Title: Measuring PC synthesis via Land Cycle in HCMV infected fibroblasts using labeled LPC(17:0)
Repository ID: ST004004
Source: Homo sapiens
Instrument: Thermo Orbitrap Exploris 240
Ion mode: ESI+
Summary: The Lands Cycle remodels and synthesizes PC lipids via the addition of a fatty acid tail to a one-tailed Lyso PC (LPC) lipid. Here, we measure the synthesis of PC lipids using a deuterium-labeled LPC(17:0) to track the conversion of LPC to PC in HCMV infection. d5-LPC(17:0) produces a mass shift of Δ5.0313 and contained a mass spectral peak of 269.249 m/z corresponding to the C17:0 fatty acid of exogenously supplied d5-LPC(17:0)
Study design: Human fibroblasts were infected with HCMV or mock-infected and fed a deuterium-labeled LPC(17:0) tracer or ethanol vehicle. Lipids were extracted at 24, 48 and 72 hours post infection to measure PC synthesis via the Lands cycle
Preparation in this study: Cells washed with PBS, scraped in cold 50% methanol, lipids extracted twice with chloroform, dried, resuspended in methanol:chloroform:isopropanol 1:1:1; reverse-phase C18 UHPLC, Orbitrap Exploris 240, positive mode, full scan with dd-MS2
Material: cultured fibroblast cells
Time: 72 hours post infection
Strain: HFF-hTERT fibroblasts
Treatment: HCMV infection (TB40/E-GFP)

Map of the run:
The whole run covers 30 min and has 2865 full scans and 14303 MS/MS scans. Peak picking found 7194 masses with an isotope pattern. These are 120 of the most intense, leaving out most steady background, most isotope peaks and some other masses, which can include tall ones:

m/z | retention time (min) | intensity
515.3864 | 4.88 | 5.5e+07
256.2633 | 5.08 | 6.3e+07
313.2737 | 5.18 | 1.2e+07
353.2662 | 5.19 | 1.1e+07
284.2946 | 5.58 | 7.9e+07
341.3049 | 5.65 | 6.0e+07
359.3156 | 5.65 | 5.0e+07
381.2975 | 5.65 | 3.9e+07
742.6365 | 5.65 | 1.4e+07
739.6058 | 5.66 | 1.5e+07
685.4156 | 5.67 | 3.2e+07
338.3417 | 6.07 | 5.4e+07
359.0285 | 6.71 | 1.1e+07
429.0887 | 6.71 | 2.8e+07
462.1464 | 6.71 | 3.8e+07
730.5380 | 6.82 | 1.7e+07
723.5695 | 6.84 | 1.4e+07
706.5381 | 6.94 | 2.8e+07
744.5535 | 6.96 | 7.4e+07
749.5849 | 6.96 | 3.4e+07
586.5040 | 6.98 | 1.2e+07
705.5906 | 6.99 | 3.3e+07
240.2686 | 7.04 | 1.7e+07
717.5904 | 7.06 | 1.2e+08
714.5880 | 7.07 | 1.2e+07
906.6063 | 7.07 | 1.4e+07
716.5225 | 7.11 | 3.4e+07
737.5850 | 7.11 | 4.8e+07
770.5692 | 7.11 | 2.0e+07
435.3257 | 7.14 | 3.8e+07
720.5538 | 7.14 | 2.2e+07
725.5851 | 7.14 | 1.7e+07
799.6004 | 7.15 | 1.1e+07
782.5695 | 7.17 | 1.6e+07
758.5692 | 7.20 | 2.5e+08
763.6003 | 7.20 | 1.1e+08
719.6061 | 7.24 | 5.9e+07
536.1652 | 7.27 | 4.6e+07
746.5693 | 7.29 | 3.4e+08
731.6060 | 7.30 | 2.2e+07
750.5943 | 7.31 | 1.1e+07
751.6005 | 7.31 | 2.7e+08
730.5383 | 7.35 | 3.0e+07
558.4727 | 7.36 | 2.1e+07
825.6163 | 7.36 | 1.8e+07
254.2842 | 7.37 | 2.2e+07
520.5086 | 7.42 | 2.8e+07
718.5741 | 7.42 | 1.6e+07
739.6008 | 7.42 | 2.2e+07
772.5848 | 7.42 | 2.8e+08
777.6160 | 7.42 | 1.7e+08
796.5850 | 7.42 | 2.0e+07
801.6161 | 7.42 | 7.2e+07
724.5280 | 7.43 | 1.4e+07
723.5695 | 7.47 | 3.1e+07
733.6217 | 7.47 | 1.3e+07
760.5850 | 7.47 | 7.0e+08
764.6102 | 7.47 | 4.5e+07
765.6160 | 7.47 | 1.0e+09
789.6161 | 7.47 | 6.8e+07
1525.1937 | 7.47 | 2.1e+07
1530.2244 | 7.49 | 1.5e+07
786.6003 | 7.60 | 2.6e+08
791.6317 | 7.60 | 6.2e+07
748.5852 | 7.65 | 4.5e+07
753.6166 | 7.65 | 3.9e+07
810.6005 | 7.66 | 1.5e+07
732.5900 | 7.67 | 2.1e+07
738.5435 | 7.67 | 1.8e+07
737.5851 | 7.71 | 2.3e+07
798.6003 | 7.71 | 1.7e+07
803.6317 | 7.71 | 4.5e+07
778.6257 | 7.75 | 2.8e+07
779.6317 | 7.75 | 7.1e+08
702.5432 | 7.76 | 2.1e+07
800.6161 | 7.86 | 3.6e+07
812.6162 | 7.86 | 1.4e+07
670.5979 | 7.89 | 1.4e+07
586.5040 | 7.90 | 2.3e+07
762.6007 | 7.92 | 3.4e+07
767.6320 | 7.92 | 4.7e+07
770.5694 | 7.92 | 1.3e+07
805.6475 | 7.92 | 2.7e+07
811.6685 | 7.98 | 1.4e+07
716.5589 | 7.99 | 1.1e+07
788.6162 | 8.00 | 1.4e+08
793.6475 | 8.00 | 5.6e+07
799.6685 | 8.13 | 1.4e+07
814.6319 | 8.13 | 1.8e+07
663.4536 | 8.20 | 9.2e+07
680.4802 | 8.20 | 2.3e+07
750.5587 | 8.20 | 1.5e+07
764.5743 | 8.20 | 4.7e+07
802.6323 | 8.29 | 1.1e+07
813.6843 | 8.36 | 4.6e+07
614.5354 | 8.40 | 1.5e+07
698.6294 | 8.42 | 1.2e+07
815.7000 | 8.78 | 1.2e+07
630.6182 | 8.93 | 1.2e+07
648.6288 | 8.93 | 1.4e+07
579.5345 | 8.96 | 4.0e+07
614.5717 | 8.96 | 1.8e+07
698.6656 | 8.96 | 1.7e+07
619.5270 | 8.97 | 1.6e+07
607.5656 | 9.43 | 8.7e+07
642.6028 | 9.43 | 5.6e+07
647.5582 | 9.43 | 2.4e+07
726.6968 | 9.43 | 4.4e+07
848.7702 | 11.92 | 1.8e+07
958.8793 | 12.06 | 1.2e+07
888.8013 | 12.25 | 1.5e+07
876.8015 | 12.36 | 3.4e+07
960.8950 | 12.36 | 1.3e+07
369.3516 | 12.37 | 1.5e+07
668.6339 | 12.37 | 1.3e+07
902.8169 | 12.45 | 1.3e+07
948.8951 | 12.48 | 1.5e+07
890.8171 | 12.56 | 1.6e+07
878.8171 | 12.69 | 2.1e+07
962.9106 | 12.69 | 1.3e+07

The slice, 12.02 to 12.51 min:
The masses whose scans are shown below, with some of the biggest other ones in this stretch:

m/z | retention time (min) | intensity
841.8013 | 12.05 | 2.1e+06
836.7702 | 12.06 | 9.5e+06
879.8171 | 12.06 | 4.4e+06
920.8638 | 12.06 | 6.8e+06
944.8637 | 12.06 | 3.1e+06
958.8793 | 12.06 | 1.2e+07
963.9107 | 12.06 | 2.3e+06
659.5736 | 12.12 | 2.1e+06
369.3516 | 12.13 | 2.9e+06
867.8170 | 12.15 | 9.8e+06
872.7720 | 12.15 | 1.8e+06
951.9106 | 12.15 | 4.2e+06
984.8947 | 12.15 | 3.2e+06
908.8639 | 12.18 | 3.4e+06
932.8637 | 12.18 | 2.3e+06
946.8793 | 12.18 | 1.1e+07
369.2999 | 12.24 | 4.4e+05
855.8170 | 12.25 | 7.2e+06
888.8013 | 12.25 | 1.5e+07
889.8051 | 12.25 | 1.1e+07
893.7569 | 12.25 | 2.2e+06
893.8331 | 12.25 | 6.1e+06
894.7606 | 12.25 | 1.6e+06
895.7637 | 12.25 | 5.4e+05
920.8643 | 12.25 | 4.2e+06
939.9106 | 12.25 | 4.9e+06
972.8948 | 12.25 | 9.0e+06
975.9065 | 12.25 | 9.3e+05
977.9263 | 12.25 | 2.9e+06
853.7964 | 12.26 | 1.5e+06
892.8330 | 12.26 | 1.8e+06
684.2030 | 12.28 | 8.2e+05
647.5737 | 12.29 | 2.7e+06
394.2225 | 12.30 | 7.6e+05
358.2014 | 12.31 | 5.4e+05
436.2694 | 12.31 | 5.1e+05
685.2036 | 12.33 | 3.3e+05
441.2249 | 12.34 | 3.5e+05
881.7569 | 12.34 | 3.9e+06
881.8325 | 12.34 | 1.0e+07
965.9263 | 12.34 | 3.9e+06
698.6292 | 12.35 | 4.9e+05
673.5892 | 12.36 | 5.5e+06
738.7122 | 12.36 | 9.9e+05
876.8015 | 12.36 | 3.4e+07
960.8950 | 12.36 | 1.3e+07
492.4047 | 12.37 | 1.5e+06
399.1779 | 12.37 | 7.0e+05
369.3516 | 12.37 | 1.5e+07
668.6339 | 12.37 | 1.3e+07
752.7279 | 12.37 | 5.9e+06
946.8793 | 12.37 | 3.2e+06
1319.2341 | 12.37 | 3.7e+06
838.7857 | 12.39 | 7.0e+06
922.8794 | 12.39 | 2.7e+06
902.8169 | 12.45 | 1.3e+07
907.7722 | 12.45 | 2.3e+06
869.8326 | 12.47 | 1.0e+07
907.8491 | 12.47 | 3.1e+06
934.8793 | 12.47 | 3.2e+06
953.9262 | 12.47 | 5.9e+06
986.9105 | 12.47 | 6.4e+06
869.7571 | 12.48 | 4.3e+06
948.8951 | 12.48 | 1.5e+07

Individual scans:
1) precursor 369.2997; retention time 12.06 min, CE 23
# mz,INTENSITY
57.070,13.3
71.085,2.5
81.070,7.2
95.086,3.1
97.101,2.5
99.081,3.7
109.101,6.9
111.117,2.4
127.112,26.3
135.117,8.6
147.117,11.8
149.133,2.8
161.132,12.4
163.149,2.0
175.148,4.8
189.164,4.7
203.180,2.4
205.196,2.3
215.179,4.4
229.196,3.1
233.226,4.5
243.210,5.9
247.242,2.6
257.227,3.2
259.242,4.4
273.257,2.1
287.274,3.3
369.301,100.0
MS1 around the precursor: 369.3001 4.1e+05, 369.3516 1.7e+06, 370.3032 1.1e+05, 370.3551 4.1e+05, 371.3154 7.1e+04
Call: Tentative composition C22H41O4+. The spectrum may be mixed.
Peak assignments: 57.070 C4H9+ | 71.085 C5H11+ | 81.070 C6H9+ | 95.086 C7H11+ | 97.101 C7H13+ | 99.081 C6H11O+ | 109.101 C8H13+ | 111.117 C8H15+ | 127.112 C8H15O+ | 135.117 C10H15+ | 147.117 C11H15+ | 149.133 C11H17+ | 161.132 C12H17+ | 163.149 C12H19+ | 175.148 C13H19+ | 189.164 C14H21+ | 205.196 C15H25+ | 233.226 C17H29+ | 247.242 C18H31+ | 257.227 C19H29+ | 259.242 C19H31+ | 273.257 C20H33+ | 287.274 C21H35+ | 369.301 C22H41O4+ (precursor)

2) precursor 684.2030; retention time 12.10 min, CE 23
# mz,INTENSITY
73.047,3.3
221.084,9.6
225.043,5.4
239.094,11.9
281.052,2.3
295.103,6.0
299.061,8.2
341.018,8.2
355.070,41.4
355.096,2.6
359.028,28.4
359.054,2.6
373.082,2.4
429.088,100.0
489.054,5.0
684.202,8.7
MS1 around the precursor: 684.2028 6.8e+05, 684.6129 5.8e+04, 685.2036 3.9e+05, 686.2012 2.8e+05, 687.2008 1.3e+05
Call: Reads as siloxane background ion.

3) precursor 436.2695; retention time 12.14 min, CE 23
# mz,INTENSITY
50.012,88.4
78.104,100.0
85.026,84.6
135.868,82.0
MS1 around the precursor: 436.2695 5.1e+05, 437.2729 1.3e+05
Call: Tentative composition C24H38NO6+. A better scan would help confirm this. Some main peaks are unassigned, so the spectrum may be mixed.

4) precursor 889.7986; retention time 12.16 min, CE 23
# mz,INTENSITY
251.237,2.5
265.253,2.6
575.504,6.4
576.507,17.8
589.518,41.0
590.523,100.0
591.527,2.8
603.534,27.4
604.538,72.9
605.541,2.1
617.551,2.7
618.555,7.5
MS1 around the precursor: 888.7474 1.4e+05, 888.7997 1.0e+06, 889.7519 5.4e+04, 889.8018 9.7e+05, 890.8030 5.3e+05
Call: Tentative composition C55H105N2O6+. Another ion of the same compound would help confirm this.
Peak assignments: 575.504 C37H67O4+ | 589.518 C38H69O4+ | 603.534 C39H71O4+

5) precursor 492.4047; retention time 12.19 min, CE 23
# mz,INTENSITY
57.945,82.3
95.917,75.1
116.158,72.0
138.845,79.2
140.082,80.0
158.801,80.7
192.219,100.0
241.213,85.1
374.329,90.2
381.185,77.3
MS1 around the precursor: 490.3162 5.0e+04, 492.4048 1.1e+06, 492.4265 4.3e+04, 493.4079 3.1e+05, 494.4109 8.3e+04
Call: Tentative composition C30H54NO4+. A better scan would help confirm this. Some main peaks are unassigned, so the spectrum may be mixed.

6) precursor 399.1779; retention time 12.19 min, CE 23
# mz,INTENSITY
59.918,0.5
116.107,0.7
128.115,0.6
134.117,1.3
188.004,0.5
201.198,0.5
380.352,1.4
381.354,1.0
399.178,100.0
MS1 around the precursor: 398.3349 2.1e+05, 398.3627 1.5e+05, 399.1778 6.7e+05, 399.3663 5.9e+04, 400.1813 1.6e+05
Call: Tentative composition C21H28NaO6+. Another ion of the same compound would help confirm this.

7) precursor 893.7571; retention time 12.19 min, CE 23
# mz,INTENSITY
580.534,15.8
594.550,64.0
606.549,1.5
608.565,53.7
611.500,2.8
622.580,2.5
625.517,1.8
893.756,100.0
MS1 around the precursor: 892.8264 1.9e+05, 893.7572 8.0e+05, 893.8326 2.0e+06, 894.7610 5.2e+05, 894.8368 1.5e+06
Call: Ion formula C56H102NaO6+; adduct and structure open. Another ion of the same compound would help confirm this. The spectrum may be mixed.

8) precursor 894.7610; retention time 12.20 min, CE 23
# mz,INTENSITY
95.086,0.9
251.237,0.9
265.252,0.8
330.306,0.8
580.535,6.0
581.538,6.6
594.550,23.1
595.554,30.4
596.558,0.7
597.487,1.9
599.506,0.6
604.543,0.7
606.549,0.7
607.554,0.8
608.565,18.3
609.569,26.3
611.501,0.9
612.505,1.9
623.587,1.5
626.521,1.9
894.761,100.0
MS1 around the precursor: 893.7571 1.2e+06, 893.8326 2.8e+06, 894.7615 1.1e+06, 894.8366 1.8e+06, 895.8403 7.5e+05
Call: Ion formula C56H102NaO6+; adduct and structure open. The selected precursor is its M+1 isotope peak. The spectrum may be mixed.

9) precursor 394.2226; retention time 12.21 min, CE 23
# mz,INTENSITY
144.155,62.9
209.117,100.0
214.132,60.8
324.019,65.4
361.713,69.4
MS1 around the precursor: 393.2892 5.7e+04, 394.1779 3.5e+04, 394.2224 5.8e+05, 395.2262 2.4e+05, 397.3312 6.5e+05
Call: Tentative composition C21H32NO6+.

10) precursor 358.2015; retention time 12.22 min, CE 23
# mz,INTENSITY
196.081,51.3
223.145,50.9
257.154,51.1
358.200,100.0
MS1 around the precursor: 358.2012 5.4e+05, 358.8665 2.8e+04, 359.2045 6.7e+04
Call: Tentative composition C21H28NO4+. A better scan would help confirm this.

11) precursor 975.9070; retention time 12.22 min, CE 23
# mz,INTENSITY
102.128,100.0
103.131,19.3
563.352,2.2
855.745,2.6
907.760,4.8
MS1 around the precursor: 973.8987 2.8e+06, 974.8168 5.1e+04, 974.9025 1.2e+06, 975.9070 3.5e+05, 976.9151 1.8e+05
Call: Tentative composition C61H119N2O6+. Another ion of the same compound would help confirm this.
Peak assignments: 102.128 C6H16N+

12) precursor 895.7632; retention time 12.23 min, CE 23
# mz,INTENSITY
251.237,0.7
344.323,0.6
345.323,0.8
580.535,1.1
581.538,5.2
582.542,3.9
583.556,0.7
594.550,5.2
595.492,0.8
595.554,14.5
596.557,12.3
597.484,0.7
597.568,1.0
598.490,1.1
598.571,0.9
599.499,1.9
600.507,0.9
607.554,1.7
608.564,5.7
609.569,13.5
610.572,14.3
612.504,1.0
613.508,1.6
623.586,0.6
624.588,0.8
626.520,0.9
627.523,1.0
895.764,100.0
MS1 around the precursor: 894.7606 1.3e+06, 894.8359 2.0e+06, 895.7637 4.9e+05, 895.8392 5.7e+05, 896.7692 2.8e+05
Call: Tentative composition C56H102NaO6+. The selected precursor is its M+2 isotope peak. The spectrum may be mixed.

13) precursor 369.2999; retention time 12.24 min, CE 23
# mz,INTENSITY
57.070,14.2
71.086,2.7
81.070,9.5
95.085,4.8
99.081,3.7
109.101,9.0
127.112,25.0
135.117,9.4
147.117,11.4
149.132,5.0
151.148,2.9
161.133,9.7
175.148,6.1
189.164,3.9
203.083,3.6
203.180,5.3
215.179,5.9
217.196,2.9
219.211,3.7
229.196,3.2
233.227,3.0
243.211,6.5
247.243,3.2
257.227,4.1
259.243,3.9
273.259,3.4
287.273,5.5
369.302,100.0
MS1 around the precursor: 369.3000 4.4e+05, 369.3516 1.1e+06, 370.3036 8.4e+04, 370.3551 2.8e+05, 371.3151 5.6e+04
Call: Tentative composition C22H41O4+. The spectrum may be mixed.
Peak assignments: 57.070 C4H9+ | 71.086 C5H11+ | 81.070 C6H9+ | 95.085 C7H11+ | 99.081 C6H11O+ | 109.101 C8H13+ | 127.112 C8H15O+ | 135.117 C10H15+ | 147.117 C11H15+ | 149.132 C11H17+ | 151.148 C11H19+ | 161.133 C12H17+ | 175.148 C13H19+ | 189.164 C14H21+ | 219.211 C16H27+ | 233.227 C17H29+ | 257.227 C19H29+ | 287.273 C21H35+ | 369.302 C22H41O4+ (precursor)

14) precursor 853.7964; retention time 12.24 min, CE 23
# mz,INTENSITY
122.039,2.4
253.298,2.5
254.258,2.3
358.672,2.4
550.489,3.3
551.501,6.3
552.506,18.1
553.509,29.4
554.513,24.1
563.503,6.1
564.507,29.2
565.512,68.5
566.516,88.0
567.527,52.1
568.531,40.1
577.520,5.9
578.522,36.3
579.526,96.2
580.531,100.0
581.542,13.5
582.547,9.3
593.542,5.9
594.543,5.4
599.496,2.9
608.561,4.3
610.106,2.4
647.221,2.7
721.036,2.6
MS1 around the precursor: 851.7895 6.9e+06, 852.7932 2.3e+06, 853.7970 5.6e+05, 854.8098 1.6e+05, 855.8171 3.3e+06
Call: Ion formula C52H105N2O6+; adduct and structure open. Another ion of the same compound would help confirm this.

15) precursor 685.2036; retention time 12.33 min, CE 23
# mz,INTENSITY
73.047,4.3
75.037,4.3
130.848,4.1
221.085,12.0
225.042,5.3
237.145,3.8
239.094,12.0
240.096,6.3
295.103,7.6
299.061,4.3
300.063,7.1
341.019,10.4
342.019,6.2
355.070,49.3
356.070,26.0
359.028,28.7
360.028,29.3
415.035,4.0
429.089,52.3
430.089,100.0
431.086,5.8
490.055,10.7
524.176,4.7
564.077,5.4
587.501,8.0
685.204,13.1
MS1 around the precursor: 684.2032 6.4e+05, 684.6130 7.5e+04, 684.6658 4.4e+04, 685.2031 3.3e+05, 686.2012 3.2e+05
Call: Reads as siloxane background ion.

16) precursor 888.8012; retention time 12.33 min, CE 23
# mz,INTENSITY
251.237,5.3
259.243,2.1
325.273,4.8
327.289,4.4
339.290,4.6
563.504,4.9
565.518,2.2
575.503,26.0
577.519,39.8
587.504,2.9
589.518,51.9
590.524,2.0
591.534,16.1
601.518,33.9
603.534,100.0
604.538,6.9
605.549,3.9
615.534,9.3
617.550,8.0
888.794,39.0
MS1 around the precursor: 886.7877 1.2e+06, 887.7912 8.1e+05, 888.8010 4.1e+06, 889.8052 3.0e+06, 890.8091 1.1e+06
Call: Lipid: TG 53:3 (C56H102O6, [M+NH4]+).
Peak assignments: 251.237 C17H31O+ | 325.273 C20H37O3+ | 327.289 C20H39O3+ | 339.290 C21H39O3+ | 563.504 C36H67O4+ | 575.503 C37H67O4+ | 577.519 C37H69O4+ | 589.518 C38H69O4+ | 591.534 C38H71O4+ | 601.518 C39H69O4+ | 603.534 C39H71O4+ | 615.534 C40H71O4+ | 617.550 C40H73O4+ | 888.794 C56H106NO6+ (precursor)

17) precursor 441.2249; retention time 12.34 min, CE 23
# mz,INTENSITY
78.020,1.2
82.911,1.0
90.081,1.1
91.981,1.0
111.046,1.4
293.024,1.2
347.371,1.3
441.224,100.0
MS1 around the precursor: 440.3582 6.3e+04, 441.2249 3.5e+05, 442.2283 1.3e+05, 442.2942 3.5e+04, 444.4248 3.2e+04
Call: Tentative composition C24H34NaO6+. Another ion of the same compound would help confirm this.

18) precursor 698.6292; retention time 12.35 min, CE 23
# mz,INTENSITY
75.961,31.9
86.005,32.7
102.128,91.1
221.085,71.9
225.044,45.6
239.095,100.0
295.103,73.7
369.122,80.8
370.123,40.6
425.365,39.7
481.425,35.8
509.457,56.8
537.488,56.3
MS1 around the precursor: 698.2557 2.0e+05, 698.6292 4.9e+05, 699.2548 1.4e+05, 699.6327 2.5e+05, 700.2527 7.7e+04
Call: Ion formula C42H84NO6+; adduct and structure open. A better scan would help confirm this.

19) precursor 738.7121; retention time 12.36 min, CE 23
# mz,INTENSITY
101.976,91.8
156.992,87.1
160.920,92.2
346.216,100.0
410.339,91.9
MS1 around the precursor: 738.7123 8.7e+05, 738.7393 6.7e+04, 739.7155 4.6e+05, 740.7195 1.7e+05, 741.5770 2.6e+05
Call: Tentative composition C50H92NO2+. Some main peaks are unassigned, so the spectrum may be mixed.

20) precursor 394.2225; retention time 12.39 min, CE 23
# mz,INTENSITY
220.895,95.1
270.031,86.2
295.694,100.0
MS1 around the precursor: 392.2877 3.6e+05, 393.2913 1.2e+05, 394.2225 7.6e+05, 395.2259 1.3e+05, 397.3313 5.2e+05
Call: Tentative composition C21H32NO6+. Another ion of the same compound would help confirm this.

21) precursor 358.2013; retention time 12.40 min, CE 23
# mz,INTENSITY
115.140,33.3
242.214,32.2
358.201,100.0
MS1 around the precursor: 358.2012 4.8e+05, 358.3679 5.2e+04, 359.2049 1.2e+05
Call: Ion formula C21H28NO4+; adduct and structure open. A better scan would help confirm this.

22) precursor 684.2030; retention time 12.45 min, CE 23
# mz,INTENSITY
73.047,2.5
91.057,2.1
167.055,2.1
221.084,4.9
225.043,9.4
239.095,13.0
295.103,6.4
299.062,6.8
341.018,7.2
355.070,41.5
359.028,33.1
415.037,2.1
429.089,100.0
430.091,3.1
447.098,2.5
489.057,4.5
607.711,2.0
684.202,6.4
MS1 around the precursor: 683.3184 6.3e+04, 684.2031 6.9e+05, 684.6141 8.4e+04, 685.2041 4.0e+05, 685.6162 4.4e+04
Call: Reads as siloxane background ion.

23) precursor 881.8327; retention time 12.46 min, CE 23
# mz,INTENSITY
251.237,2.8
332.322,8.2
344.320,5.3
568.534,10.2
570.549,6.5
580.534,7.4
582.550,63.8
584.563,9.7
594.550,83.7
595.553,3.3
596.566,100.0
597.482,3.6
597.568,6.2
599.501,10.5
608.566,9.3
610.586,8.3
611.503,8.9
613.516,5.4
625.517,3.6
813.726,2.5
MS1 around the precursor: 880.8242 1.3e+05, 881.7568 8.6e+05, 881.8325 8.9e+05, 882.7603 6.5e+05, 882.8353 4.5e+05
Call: Tentative composition C55H110NO6+. The selected precursor is its M+1 isotope peak. The spectrum may be mixed.

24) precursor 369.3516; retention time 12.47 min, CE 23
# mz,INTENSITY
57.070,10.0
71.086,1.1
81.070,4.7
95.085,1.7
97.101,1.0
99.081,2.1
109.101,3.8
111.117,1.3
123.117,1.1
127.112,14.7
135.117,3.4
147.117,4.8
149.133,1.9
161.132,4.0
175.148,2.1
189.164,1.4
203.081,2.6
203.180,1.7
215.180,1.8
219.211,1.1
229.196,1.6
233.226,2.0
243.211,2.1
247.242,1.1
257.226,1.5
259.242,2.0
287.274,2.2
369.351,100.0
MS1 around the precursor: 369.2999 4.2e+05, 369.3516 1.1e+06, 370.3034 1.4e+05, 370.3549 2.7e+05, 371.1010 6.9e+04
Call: Ion formula C27H45+; adduct and structure open.
Peak assignments: 57.070 C4H9+ | 71.086 C5H11+ | 81.070 C6H9+ | 95.085 C7H11+ | 97.101 C7H13+ | 109.101 C8H13+ | 111.117 C8H15+ | 123.117 C9H15+ | 135.117 C10H15+ | 147.117 C11H15+ | 149.133 C11H17+ | 161.132 C12H17+ | 175.148 C13H19+ | 189.164 C14H21+ | 203.180 C15H23+ | 215.180 C16H23+ | 219.211 C16H27+ | 229.196 C17H25+ | 233.226 C17H29+ | 243.211 C18H27+ | 247.242 C18H31+ | 257.226 C19H29+ | 259.242 C19H31+ | 287.274 C21H35+ | 369.351 C27H45+ (precursor)

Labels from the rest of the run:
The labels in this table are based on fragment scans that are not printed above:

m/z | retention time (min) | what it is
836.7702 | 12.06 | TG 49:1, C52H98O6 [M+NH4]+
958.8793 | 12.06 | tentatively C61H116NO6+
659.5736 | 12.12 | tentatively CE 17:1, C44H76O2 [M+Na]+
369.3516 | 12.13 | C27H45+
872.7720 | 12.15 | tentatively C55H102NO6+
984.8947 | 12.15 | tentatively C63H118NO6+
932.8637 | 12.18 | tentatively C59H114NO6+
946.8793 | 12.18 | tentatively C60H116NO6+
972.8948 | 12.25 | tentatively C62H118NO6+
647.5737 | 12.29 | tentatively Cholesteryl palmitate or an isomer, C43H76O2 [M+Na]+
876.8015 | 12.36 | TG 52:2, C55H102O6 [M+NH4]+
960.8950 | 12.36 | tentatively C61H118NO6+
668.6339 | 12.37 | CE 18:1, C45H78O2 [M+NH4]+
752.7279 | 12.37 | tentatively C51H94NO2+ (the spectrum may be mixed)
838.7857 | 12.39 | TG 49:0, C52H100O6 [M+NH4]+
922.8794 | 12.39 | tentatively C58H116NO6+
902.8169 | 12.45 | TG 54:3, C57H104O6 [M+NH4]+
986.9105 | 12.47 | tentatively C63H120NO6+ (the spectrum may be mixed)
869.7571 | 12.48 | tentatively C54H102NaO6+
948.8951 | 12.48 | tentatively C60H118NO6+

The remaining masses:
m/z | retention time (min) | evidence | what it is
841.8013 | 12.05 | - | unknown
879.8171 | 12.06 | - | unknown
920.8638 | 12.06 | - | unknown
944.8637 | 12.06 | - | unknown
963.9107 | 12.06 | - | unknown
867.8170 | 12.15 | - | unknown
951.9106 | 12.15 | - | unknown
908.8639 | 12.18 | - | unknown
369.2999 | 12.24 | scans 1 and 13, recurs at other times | tentatively C22H41O4+ (the spectrum may be mixed) (perhaps background, or a peak's tail)
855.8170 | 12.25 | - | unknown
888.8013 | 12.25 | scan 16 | TG 53:3, C56H102O6 [M+NH4]+
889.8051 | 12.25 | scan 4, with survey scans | probably an isotope peak of 888.8013, and not the ion that its scan alone suggests
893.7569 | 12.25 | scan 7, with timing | probably [M+Na]+ of the molecule that gives 888.8013 (TG 53:3)
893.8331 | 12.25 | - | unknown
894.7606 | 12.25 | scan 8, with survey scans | probably an isotope peak of 893.7569
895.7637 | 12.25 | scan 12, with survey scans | probably an isotope peak of 893.7569
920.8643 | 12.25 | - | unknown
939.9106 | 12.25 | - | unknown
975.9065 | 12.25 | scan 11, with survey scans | probably an isotope peak of 972.8948, and not the ion that its scan alone suggests
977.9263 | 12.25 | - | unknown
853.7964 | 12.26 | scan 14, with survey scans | probably an isotope peak of 850.7858, and not the ion that its scan alone suggests
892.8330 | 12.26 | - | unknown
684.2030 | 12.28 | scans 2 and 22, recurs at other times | probably a siloxane background ion (perhaps background, or a peak's tail)
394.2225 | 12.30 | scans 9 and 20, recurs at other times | tentatively C21H32NO6+ (perhaps background, or a peak's tail)
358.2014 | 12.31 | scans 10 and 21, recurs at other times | tentatively C21H28NO4+ (perhaps background, or a peak's tail)
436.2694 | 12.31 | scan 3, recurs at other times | tentatively C24H38NO6+ (the spectrum may be mixed) (perhaps background, or a peak's tail)
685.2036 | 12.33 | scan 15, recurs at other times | probably a siloxane background ion (perhaps background, or a peak's tail)
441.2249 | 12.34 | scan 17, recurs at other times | tentatively C24H34NaO6+ (perhaps background, or a peak's tail)
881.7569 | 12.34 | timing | probably [M+Na]+ of the molecule that gives 876.8015 (TG 52:2)
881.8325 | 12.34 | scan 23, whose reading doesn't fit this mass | unknown
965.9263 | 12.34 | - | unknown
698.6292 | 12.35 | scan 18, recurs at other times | probably C42H84NO6+ (perhaps background, or a peak's tail)
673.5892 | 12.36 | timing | probably [M+Na]+ of the molecule that gives 668.6339 (CE 18:1)
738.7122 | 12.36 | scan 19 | tentatively C50H92NO2+ (the spectrum may be mixed)
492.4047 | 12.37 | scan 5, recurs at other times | tentatively C30H54NO4+ (the spectrum may be mixed) (perhaps background, or a peak's tail)
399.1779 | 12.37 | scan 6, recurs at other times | tentatively C21H28NaO6+ (perhaps background, or a peak's tail)
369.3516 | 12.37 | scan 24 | C27H45+
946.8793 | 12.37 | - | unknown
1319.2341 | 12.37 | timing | probably [2M+NH4]+ of the molecule that gives 668.6339 (CE 18:1)
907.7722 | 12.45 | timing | probably [M+Na]+ of the molecule that gives 902.8169 (TG 54:3)
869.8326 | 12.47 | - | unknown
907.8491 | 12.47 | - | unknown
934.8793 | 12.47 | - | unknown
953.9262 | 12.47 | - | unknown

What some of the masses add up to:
- At 12.25 min, 2 masses probably come from one molecule, TG 53:3 (C56H102O6): 888.8013 [M+NH4]+ and 893.7569 [M+Na]+.
- At 12.36 min, 2 masses probably come from one molecule, TG 52:2 (C55H102O6): 876.8015 [M+NH4]+ and 881.7569 [M+Na]+.
- At 12.37 min, 3 masses probably come from one molecule, CE 18:1 (C45H78O2): 668.6339 [M+NH4]+, 673.5892 [M+Na]+ and 1319.2341 [2M+NH4]+.
- At 12.45 min, 2 masses probably come from one molecule, TG 54:3 (C57H104O6): 902.8169 [M+NH4]+ and 907.7722 [M+Na]+.